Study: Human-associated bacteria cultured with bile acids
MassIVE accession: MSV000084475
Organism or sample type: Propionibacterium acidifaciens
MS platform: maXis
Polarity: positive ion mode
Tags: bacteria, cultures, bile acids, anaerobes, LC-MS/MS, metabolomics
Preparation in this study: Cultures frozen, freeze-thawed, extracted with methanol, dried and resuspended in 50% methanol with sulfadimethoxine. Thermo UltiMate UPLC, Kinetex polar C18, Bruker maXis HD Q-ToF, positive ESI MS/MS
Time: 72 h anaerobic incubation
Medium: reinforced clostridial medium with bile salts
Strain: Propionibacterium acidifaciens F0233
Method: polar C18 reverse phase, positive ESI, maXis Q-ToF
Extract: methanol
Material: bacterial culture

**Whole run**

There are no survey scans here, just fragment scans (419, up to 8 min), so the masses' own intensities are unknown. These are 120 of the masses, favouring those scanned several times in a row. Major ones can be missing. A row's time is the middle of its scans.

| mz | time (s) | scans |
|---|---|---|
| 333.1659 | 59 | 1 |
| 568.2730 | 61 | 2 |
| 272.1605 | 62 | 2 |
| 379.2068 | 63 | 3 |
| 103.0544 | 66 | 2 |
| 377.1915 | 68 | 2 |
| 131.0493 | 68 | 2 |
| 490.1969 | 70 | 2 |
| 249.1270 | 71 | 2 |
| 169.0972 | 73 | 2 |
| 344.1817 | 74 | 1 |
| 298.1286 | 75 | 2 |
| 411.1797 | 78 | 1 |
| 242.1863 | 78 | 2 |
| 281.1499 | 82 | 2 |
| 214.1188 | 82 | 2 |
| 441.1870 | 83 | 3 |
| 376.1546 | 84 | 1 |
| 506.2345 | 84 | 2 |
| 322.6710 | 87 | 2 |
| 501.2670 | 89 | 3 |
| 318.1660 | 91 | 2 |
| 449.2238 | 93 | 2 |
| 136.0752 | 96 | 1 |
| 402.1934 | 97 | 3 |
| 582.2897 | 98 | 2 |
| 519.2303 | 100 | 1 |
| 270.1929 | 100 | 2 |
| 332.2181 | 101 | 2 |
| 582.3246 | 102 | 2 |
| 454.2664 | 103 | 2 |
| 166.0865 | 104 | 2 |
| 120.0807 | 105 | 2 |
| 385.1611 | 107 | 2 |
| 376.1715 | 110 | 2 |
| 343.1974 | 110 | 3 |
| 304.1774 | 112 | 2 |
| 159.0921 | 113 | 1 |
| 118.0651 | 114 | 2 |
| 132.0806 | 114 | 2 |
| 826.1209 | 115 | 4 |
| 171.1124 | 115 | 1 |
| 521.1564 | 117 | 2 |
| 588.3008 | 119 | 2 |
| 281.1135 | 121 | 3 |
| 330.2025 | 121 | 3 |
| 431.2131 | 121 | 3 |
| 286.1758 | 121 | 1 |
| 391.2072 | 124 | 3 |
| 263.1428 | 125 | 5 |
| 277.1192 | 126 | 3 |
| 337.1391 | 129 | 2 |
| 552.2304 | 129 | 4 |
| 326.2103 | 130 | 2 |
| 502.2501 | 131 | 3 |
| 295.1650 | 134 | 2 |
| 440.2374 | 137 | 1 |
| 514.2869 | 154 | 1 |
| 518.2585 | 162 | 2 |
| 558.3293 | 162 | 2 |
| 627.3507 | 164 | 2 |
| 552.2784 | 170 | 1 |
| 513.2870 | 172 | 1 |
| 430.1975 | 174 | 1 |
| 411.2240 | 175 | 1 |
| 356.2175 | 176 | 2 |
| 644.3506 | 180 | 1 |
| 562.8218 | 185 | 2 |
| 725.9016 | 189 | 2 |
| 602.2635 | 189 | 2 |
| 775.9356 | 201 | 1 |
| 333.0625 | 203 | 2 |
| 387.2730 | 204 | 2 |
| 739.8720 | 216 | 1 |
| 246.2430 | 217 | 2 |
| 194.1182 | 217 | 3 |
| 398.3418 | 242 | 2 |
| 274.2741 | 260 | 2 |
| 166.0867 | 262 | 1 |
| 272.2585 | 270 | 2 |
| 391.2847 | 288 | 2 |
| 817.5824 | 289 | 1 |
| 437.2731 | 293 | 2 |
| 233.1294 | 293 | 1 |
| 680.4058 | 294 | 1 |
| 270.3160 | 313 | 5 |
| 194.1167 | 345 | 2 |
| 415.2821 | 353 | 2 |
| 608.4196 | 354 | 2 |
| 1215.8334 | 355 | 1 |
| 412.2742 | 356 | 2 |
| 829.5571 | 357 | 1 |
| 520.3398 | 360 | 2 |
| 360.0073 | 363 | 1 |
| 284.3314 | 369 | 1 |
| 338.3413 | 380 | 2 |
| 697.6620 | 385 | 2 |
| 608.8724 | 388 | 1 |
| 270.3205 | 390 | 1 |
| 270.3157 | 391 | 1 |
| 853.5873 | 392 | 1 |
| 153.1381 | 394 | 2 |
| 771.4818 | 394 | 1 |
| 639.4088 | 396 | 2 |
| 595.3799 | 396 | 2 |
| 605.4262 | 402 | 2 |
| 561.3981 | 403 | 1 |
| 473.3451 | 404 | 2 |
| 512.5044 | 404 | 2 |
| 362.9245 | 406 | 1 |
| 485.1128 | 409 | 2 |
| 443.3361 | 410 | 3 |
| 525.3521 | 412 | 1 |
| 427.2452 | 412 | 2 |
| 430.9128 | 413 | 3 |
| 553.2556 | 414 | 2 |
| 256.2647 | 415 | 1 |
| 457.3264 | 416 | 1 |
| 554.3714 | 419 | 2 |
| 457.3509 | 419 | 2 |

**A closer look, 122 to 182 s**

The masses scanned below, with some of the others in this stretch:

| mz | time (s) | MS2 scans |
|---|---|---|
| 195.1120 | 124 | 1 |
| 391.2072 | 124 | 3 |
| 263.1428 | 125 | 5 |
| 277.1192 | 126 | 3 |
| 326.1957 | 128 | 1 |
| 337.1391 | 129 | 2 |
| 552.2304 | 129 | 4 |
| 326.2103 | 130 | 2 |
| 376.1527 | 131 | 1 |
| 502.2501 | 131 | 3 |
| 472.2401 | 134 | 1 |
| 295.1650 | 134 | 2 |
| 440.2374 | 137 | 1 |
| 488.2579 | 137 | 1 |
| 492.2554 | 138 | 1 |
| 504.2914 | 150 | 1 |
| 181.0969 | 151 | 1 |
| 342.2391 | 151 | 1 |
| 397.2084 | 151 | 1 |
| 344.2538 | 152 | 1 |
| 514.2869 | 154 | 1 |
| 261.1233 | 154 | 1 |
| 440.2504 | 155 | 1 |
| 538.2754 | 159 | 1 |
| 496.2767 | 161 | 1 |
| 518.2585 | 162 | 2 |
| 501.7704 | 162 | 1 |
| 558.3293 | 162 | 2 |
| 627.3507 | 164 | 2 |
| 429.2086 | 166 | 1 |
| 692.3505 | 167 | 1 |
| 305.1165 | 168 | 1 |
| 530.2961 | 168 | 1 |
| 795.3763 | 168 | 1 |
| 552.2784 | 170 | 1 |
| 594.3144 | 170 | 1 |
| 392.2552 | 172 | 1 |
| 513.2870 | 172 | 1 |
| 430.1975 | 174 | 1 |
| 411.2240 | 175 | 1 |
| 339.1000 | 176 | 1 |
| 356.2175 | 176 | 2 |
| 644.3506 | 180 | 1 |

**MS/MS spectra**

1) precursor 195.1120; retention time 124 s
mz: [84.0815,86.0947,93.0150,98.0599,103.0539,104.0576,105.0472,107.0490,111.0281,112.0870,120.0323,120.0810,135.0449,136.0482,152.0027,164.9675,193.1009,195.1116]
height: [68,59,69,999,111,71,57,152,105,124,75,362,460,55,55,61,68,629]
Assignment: Tentative composition C10H15N2O2+. Confidence 0.53.
Fragment ions: 84.0815: C5H10N+ | 98.0599: C5H8NO+ (loss of C5H7NO) | 103.0539: C8H7+ (loss of C2H8N2O2) | 107.0490: C7H7O+ (loss of C3H8N2O) | 120.0810: C8H10N+ (loss of C2H5NO2) | 135.0449: C8H7O2+ (loss of C2H8N2) | 195.1116: precursor

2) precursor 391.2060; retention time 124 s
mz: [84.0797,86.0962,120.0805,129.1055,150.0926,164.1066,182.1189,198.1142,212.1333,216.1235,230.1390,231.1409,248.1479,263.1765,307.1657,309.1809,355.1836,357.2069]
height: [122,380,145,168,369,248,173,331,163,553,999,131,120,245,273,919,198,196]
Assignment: Likely formula C17H30N2O8 ([M+H]+, ion C17H31N2O8+). Confidence 0.90. Likely class: Carboxylic acids and derivatives. This scan alone may not settle the call.
Fragment ions: 86.0962: C5H12N+ | 120.0805: C8H10N+ | 164.1066: C10H14NO+ | 198.1142: C13H14N2+• | 216.1235: C10H18NO4+ | 230.1390: C11H20NO4+ | 248.1479: C11H22NO5+ | 263.1765: C15H23N2O2+ | 307.1657: C16H23N2O4+ | 309.1809: C16H25N2O4+
Chance of each structure for C17H30N2O8 [M+H]+: CC(C)CC(NCC(=O)C(O)C(O)C(O)CO)C(=O)N1CCCC1C(=O)O (in silico) (0.10) | CCC(C)C(NCC(=O)C(O)C(O)C(O)CO)C(=O)N1CCCC1C(=O)O (in silico) (0.03) | other (0.87)

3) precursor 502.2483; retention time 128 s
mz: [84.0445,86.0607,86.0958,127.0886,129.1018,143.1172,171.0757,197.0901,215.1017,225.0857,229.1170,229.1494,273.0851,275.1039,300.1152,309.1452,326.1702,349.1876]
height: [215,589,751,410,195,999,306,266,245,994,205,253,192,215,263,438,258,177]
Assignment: Small ions: 171.0757 C7H11N2O3+, 86.0958 C5H12N+, 86.0607 C4H8NO+, 84.0445 C4H6NO+. Commonly read as 86.0958 (leucine or isoleucine immonium), 84.0445 (glutamate or glutamine fragment), though other structures fit.

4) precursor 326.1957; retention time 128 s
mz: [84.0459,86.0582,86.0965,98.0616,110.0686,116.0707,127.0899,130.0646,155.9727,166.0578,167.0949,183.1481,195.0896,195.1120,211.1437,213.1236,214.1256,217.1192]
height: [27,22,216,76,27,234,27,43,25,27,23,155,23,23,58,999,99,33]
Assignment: Tentative composition C17H28NO5+. Much of the strong signal is not assigned to this ion.

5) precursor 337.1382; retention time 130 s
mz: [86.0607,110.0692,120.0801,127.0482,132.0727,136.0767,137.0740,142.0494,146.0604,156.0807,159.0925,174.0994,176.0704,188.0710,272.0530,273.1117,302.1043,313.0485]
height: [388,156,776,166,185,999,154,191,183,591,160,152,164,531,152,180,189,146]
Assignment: Tentative composition C16H21N2O6+. This scan alone may not settle the call. Confidence 0.60.
Fragment ions: 86.0607: C4H8NO+ | 120.0801: C8H10N+ | 136.0767: C8H10NO+ | 142.0494: C6H8NO3+ | 146.0604: C9H8NO+ | 156.0807: C11H10N+ | 159.0925: C10H11N2+ | 176.0704: C10H10NO2+ | 188.0710: C11H10NO2+

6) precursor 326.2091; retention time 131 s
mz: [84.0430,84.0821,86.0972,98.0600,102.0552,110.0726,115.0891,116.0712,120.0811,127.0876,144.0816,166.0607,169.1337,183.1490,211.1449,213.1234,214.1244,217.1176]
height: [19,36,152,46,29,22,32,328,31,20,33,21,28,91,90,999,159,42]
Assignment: [M+H]+ of C16H27N3O4; a weak lead is Ile-Pro-Pro, CCC(C)C(N)C(=O)N1CCCC1C(=O)N1CCCC1C(=O)O or something close to it. Confidence 0.52. Likely class: Polypeptides.
Fragment ions: 86.0972: C5H12N+ | 98.0600: C5H8NO+ | 116.0712: C5H10NO2+ | 183.1490: C10H19N2O+ | 211.1449: C11H19N2O2+ | 213.1234: C10H17N2O3+ | 217.1176: C9H17N2O4+
Chance of each structure for C16H27N3O4 [M+H]+: Ile-Pro-Pro, CCC(C)C(N)C(=O)N1CCCC1C(=O)N1CCCC1C(=O)O (0.34) | Leu-Pro-Pro, CC(C)CC(N)C(=O)N1CCCC1C(=O)N1CCCC1C(=O)O (0.30) | other (0.36)

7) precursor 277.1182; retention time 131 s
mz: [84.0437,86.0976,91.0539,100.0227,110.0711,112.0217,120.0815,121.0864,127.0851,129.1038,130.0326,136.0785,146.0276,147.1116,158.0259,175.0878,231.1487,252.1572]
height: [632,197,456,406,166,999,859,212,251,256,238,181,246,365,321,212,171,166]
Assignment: Tentative composition C14H17N2O4+. This scan alone may not settle the call. Much of the strong signal is not assigned to this ion.

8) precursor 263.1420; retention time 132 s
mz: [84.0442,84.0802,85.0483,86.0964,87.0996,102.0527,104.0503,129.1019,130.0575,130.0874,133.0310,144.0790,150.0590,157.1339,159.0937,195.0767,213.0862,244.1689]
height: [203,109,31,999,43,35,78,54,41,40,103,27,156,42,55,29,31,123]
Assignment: Likely formula C11H22N2O3S ([M+H]+, ion C11H23N2O3S+). Confidence 0.85. Likely class: Carboxylic acids and derivatives. This scan alone may not settle the call.
Fragment ions: 84.0442: C4H6NO+ | 84.0802: C5H10N+ | 86.0964: C5H12N+ | 104.0503: C7H6N+ | 129.1019: C6H13N2O+ | 133.0310: C5H9O2S+ | 150.0590: C5H12NO2S+ | 157.1339: C8H17N2O+

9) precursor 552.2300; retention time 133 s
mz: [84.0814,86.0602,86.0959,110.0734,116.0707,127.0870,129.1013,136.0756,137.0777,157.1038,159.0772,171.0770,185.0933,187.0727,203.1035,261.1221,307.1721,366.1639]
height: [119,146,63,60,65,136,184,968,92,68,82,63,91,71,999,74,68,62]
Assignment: [M+H]+ of C24H33N5O10; a weak lead is CC(NC(=O)C(N)CC(=O)O)C(=O)NC(Cc1ccc(O)cc1)C(=O)N1CCCC1C(=O)NC(CO)C(=O)O or something close to it. Confidence 0.51. Likely class: Polypeptides.
Fragment ions: 84.0814: C5H10N+ | 86.0602: C4H8NO+ | 86.0959: C5H12N+ | 116.0707: C5H10NO2+ | 127.0870: C6H11N2O+ | 136.0756: C8H10NO+ | 159.0772: C6H11N2O3+ | 171.0770: C7H11N2O3+ | 185.0933: C8H13N2O3+ | 203.1035: C8H15N2O4+
Chance of each structure for C24H33N5O10 [M+H]+: CC(NC(=O)C(N)CC(=O)O)C(=O)NC(Cc1ccc(O)cc1)C(=O)N1CCCC1C(=O)NC(CO)C(=O)O (0.07) | NCC(=O)NC(CCC(=O)O)C(=O)NC(Cc1ccc(O)cc1)C(=O)N1CCCC1C(=O)NC(CO)C(=O)O (in silico) (0.03) | other (0.90)

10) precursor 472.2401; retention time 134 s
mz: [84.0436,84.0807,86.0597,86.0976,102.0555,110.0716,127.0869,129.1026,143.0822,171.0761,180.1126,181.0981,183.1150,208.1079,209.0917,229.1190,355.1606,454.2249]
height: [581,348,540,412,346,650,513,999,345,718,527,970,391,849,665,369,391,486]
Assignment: Small ions: 171.0761 C7H11N2O3+, 129.1026 C6H13N2O+, 127.0869 C6H11N2O+, 102.0555 C4H8NO2+, 86.0597 C4H8NO+, 84.0807 C5H10N+, 84.0436 C4H6NO+. Commonly read as 84.0807 (lysine or pipecolate immonium), 84.0436 (glutamate or glutamine fragment), though other structures fit.

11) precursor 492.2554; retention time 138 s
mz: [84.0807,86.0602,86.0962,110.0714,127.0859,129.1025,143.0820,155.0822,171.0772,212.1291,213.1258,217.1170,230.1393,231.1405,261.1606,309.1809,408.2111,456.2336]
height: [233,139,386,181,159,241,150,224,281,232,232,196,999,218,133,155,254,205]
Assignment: Mass differences fit 2 H2O to 456.2336. Small ions: 129.1025 C6H13N2O+, 86.0962 C5H12N+, 86.0602 C4H8NO+, 84.0807 C5H10N+. Commonly read as 86.0962 (leucine or isoleucine immonium), 84.0807 (lysine or pipecolate immonium), though other structures fit. Formula candidates: C21H38N3O10+, score 0.26.

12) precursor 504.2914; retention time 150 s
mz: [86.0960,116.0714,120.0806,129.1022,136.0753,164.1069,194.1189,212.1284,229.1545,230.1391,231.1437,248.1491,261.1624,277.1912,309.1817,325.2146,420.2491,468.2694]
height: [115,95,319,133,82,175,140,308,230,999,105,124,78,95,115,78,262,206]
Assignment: Likely formula C23H41N3O9 ([M+H]+, ion C23H42N3O9+). Confidence 0.86. Likely class: Carboxylic acids and derivatives. This scan alone may not settle the call.
Fragment ions: 86.0960: C5H12N+ | 116.0714: C5H10NO2+ | 120.0806: C8H10N+ | 129.1022: C6H13N2O+ | 136.0753: C8H10NO+ | 164.1069: C10H14NO+ | 212.1284: C11H18NO3+ | 229.1545: C11H21N2O3+ | 230.1391: C11H20NO4+ | 248.1491: C11H22NO5+ | 261.1624: C20H21+ | 277.1912: C16H25N2O2+ | 309.1817: C16H25N2O4+ | 420.2491: C22H34N3O5+ | 468.2694: C23H38N3O7+ (loss of 2 H2O)

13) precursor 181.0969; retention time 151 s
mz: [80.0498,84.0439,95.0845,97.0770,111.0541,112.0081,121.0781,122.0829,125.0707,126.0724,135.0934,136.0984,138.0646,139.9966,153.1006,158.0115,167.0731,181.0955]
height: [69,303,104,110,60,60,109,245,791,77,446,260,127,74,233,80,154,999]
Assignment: Small ions: 97.0770 C5H9N2+, 84.0439 C4H6NO+, 80.0498 C5H6N+. Commonly read as 84.0439 (glutamate or glutamine fragment), though other structures fit.

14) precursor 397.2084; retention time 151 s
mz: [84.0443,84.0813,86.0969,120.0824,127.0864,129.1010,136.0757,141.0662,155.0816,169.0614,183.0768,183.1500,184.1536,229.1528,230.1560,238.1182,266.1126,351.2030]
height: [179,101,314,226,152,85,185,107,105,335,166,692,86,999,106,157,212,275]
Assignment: Likely formula C18H28N4O6 ([M+H]+, ion C18H29N4O6+). Confidence 0.94. Likely class: Polypeptides.
Fragment ions: 84.0443: C4H6NO+ | 84.0813: C5H10N+ | 86.0969: C5H12N+ | 127.0864: C6H11N2O+ | 136.0757: C8H10NO+ | 141.0662: C6H9N2O2+ | 155.0816: C7H11N2O2+ | 169.0614: C7H9N2O3+ | 183.0768: C8H11N2O3+ | 183.1500: C10H19N2O+ | 238.1182: C11H16N3O3+ | 266.1126: C12H16N3O4+ | 351.2030: C17H27N4O4+ (loss of CH2O2)
Chance of each structure for C18H28N4O6 [M+H]+: CCC(C)C(NC(=O)C1CCCN1C(=O)CNC(=O)C1CCC(=O)N1)C(=O)O (in silico) (0.12) | CC(C)CC(NC(=O)C1CCCN1C(=O)CNC(=O)C1CCC(=O)N1)C(=O)O (in silico) (0.06) | other (0.82)

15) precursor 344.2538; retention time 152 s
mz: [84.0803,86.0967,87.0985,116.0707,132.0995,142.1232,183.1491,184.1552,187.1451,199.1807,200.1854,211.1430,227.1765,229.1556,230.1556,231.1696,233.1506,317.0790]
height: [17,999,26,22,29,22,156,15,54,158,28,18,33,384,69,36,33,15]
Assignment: [M+H]+ of C17H33N3O4; a weak lead is Leu-Val-Ile, CCC(C)C(NC(=O)C(NC(=O)C(N)CC(C)C)C(C)C)C(=O)O or something close to it. Confidence 0.51.
Fragment ions: 86.0967: C5H12N+ | 183.1491: C10H19N2O+ | 187.1451: C9H19N2O2+ | 199.1807: C11H23N2O+ | 229.1556: C11H21N2O3+

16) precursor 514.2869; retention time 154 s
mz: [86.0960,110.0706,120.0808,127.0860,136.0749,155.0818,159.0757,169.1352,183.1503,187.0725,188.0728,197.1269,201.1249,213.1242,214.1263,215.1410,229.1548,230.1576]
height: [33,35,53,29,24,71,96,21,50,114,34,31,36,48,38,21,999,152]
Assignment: Tentative composition C23H40N5O8+. Confidence 0.67.
Fragment ions: 120.0808: C8H10N+ | 155.0818: C7H11N2O2+ | 159.0757: C6H11N2O3+ | 183.1503: C10H19N2O+ | 187.0725: C7H11N2O4+ | 213.1242: C10H17N2O3+ | 229.1548: C11H21N2O3+

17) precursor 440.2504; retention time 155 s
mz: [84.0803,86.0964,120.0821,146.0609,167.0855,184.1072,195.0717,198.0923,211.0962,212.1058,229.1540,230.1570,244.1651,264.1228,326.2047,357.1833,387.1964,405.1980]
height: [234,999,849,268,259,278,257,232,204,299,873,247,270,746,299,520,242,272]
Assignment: Likely formula C20H33N5O6 ([M+H]+, ion C20H34N5O6+). Confidence 0.83. Likely class: Polypeptides. This scan alone may not settle the call.
Fragment ions: 84.0803: C5H10N+ | 86.0964: C5H12N+ | 146.0609: C9H8NO+ | 167.0855: C13H11+ | 184.1072: C8H14N3O2+ | 195.0717: C4H11N4O5+ | 198.0923: C13H12NO+ | 211.0962: C11H15O4+ | 229.1540: C11H21N2O3+ | 244.1651: C11H22N3O3+ | 264.1228: C14H18NO4+ | 326.2047: C11H28N5O6+
Chance of each structure for C20H33N5O6 [M+H]+: CC(C)CC(NC(=O)C1CCCN1C(=O)CN)C(=O)NCC(=O)N1CCCC1C(=O)O (0.31) | CCC(C)C(NC(=O)C1CCCN1C(=O)CN)C(=O)NCC(=O)N1CCCC1C(=O)O (0.12) | other (0.57)

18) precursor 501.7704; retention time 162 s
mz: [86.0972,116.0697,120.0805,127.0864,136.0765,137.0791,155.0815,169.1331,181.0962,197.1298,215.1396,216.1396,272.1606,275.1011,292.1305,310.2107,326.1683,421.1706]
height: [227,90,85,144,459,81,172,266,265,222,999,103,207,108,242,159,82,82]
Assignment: Small ions: 136.0765 C8H10NO+, 120.0805 C8H10N+, 116.0697 C5H10NO2+, 86.0972 C5H12N+. Commonly read as 136.0765 (tyrosine immonium), 86.0972 (leucine or isoleucine immonium), though other structures fit.

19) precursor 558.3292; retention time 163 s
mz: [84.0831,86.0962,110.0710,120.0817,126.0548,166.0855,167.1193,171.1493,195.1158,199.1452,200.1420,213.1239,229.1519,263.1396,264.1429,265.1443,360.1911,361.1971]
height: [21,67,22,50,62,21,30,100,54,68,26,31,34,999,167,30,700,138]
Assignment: Likely CC(C)C(N)C(=O)NC(C(=O)N1CCCC1C(=O)N1CCCC1C(=O)NC(Cc1ccccc1)C(=O)O)C(C)C or a close isomer (C29H43N5O6, [M+H]+). Confidence 0.77. Likely class: Polypeptides.
Fragment ions: 86.0962: C5H12N+ | 120.0817: C8H10N+ | 126.0548: C6H8NO2+ | 171.1493: C9H19N2O+ | 195.1158: C15H15+ | 199.1452: C10H19N2O2+ | 263.1396: C14H19N2O3+ | 360.1911: C19H26N3O4+

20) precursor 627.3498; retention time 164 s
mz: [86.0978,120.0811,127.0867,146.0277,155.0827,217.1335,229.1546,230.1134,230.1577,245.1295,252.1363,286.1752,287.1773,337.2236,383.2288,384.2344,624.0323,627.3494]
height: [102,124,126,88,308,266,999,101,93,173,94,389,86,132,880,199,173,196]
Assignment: [M+H]+ of C32H46N6O7; a weak lead is Isoleucine, L-prolyl-phenylalanyl-prolylglycyl-prolyl-, CCC(C)C(NC(=O)C1CCCN1C(=O)CNC(=O)C1CCCN1C(=O)C(Cc1ccccc1)NC(=O)C1CCCN1)C(=O)O or something close to it. Confidence 0.69. Likely class: Polypeptides.
Fragment ions: 120.0811: C8H10N+ | 127.0867: C6H11N2O+ | 217.1335: C13H17N2O+ | 229.1546: C11H21N2O3+ | 230.1134: C9H16N3O4+ | 245.1295: C14H17N2O2+ | 286.1752: C13H24N3O4+ | 383.2288: C18H31N4O5+ | 627.3494: precursor

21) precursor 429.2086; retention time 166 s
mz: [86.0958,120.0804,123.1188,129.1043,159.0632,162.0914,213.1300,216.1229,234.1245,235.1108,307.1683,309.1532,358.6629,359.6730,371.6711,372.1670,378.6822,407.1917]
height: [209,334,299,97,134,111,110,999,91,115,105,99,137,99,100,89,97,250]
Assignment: Small ions: 120.0804 C8H10N+, 86.0958 C5H12N+. Commonly read as 120.0804 (phenylalanine immonium), 86.0958 (leucine or isoleucine immonium), though other structures fit.

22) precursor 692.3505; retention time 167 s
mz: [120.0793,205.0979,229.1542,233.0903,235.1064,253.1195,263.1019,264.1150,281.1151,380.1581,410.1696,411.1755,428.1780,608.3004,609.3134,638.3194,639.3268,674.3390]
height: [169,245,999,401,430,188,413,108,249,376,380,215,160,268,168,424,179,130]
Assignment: Mass differences fit H2O to 674.3390, 3 H2O to 638.3194.

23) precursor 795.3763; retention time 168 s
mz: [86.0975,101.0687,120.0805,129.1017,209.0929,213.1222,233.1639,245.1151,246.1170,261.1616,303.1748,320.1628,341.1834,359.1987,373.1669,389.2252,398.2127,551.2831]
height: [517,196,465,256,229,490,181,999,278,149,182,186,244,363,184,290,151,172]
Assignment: Small ions: 120.0805 C8H10N+. Commonly read as 120.0805 (phenylalanine immonium), though other structures fit.

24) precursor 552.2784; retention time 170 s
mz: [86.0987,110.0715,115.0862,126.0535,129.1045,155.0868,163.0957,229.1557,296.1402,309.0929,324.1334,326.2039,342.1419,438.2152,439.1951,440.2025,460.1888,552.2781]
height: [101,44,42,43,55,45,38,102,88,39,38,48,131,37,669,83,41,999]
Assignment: Likely formula C27H39N5O6 ([M+Na]+, ion C27H39N5NaO6+). This scan alone may not settle the call. Confidence 0.88.
Fragment ions: 110.0715: C5H8N3+ | 115.0862: C5H11N2O+ | 440.2025: C23H31NNaO6+ | 552.2781: precursor
Chance of each structure for C27H39N5O6 [M+Na]+: CCC(C)C(NC(=O)C1CCCN1C(=O)C(Cc1ccccc1)NC(=O)C1CCCN1C(=O)CN)C(=O)O (0.39) | CC(C)CC(NC(=O)C1CCCN1C(=O)C(Cc1ccccc1)NC(=O)C1CCCN1C(=O)CN)C(=O)O (0.09) | other (0.52)

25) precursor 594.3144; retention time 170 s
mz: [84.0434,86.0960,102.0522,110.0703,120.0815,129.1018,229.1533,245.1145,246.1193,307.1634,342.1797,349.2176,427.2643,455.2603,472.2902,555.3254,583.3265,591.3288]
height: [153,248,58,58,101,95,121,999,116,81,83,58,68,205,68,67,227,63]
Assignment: Small ions: 120.0815 C8H10N+, 86.0960 C5H12N+. Commonly read as 86.0960 (leucine or isoleucine immonium), though other structures fit.

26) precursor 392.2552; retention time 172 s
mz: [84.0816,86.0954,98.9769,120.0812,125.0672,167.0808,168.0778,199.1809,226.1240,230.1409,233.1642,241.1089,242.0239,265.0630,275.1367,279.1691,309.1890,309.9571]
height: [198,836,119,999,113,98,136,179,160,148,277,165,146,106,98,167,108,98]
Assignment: Likely formula C21H33N3O4 ([M+H]+, ion C21H34N3O4+). Confidence 0.80.
Fragment ions: 84.0816: C5H10N+ | 120.0812: C8H10N+ | 167.0808: C8H11N2O2+ | 199.1809: C11H23N2O+ | 230.1409: C14H18N2O+• | 233.1642: C14H21N2O+ | 279.1691: C15H23N2O3+
Chance of each structure for C21H33N3O4 [M+H]+: Leu-Phe-Leu, CC(C)CC(N)C(=O)NC(Cc1ccccc1)C(=O)NC(CC(C)C)C(=O)O (0.10) | Leu-Leu-Phe, CC(C)CC(N)C(=O)NC(CC(C)C)C(=O)NC(Cc1ccccc1)C(=O)O (0.09) | Leu-Phe-Ile, CCC(C)C(NC(=O)C(Cc1ccccc1)NC(=O)C(N)CC(C)C)C(=O)O (0.06) | Ile-Phe-Leu, CCC(C)C(N)C(=O)NC(Cc1ccccc1)C(=O)NC(CC(C)C)C(=O)O (0.05) | Ile-Phe-Ile, CCC(C)C(N)C(=O)NC(Cc1ccccc1)C(=O)NC(C(=O)O)C(C)CC (0.05) | other (0.65)

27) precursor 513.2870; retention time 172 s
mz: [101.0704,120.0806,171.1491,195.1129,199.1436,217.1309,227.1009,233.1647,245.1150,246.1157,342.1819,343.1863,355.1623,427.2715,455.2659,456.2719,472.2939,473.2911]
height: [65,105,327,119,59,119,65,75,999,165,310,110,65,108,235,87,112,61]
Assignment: Small ions: 120.0806 C8H10N+, 101.0704 C4H9N2O+.

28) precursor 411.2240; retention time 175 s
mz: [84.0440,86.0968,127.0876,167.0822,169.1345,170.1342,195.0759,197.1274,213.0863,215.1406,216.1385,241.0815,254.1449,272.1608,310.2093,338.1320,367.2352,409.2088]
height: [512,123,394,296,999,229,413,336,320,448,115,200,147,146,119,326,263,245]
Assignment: Tentative composition C19H31N4O6+. This scan alone may not settle the call. Confidence 0.77.
Fragment ions: 84.0440: C4H6NO+ | 86.0968: C5H12N+ | 127.0876: C6H11N2O+ | 167.0822: C8H11N2O2+ | 169.1345: C9H17N2O+ | 195.0759: C9H11N2O3+ | 197.1274: C10H17N2O2+ | 213.0863: C9H13N2O4+ | 215.1406: C13H17N3+• | 216.1385: C14H18NO+ | 241.0815: C10H13N2O5+ | 272.1608: C12H22N3O4+ | 367.2352: C18H31N4O4+ (loss of CO2)

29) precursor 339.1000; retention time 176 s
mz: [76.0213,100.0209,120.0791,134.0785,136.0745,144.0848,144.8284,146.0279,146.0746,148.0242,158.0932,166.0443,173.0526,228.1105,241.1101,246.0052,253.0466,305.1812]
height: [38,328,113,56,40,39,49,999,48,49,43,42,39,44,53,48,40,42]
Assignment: Likely formula C15H18N2O5S ([M+H]+, ion C15H19N2O5S+). This scan alone may not settle the call. Confidence 0.78.
Fragment ions: 100.0209: C4H6NS+ | 146.0279: C5H8NO2S+ | 148.0242: C4H6NO5+

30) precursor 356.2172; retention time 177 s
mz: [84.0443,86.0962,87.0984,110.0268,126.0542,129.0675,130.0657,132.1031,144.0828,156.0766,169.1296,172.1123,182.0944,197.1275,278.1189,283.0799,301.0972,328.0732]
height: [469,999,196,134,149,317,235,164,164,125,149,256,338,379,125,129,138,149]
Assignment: Tentative composition C17H30N3O5+. Confidence 0.53.
Fragment ions: 84.0443: C4H6NO+ | 86.0962: C5H12N+ | 126.0542: C6H8NO2+ | 130.0657: C9H8N+ | 156.0766: C6H10N3O2+ | 172.1123: C12H14N+ | 182.0944: C10H14O3+• | 197.1275: C10H17N2O2+

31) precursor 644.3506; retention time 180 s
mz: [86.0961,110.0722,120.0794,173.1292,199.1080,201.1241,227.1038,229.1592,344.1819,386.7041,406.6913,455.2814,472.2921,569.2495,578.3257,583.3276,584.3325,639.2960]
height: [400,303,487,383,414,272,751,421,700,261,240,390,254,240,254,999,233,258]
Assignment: Small ions: 86.0961 C5H12N+. Commonly read as 86.0961 (leucine or isoleucine immonium), though other structures fit.

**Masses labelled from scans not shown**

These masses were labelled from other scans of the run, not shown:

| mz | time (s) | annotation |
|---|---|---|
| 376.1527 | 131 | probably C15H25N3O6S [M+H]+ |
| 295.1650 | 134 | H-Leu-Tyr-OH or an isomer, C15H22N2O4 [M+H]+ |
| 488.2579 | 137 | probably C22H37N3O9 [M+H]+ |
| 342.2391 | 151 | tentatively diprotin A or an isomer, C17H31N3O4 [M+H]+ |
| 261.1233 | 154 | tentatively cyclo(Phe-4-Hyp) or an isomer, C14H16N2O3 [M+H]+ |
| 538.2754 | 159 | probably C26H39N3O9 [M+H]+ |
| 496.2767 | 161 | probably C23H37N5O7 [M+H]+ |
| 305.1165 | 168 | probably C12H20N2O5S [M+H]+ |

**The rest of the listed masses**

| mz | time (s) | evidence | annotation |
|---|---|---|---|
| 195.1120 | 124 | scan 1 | tentatively C10H15N2O2+ |
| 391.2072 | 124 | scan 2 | probably C17H30N2O8 [M+H]+ |
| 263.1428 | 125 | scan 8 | probably C11H22N2O3S [M+H]+ |
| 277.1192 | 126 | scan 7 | tentatively C14H17N2O4+ (the spectrum may be mixed) |
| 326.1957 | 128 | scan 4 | tentatively C17H28NO5+ (the spectrum may be mixed) |
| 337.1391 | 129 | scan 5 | tentatively C16H21N2O6+ |
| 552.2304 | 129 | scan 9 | tentatively CC(NC(=O)C(N)CC(=O)O)C(=O)NC(Cc1ccc(O)cc1)C(=O)N1CCCC1C(=O)NC(CO)C(=O)O or an isomer, C24H33N5O10 [M+H]+ |
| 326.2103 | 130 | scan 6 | tentatively Ile-Pro-Pro or an isomer, C16H27N3O4 [M+H]+ |
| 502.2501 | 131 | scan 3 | unknown |
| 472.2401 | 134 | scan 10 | unknown |
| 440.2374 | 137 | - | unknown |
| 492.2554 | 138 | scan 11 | unknown |
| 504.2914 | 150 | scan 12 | probably C23H41N3O9 [M+H]+ |
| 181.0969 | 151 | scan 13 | unknown |
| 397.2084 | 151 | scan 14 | probably C18H28N4O6 [M+H]+ |
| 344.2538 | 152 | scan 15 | tentatively Leu-Val-Ile or an isomer, C17H33N3O4 [M+H]+ |
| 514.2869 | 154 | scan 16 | tentatively C23H40N5O8+ |
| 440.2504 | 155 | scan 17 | probably C20H33N5O6 [M+H]+ |
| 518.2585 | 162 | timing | probably [M+Na]+ of the molecule that gives 496.2767 (C23H37N5O7) |
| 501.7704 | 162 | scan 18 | unknown |
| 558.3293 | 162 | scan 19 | likely CC(C)C(N)C(=O)NC(C(=O)N1CCCC1C(=O)N1CCCC1C(=O)NC(Cc1ccccc1)C(=O)O)C(C)C or an isomer, C29H43N5O6 [M+H]+ |
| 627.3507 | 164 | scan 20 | tentatively Isoleucine, L-prolyl-phenylalanyl-prolylglycyl-prolyl- or an isomer, C32H46N6O7 [M+H]+ |
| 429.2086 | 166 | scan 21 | unknown |
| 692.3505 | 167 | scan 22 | unknown |
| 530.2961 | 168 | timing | probably [M+H]+ of the molecule that gives 552.2784 (C27H39N5O6) |
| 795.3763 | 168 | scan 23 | unknown |
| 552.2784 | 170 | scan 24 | probably C27H39N5O6 [M+Na]+ |
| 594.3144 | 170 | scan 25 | unknown |
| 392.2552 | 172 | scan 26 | probably C21H33N3O4 [M+H]+ |
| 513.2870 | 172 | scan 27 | unknown |
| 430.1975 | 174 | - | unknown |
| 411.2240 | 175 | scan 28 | tentatively C19H31N4O6+ |
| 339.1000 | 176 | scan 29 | probably C15H18N2O5S [M+H]+ |
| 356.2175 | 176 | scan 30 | tentatively C17H30N3O5+ |
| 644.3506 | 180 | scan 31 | unknown |

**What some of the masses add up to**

- At 161 s, 2 masses probably come from one molecule, C23H37N5O7: 496.2767 [M+H]+ and 518.2585 [M+Na]+.
- At 170 s, 2 masses probably come from one molecule, C27H39N5O6: 552.2784 [M+Na]+ and 530.2961 [M+H]+.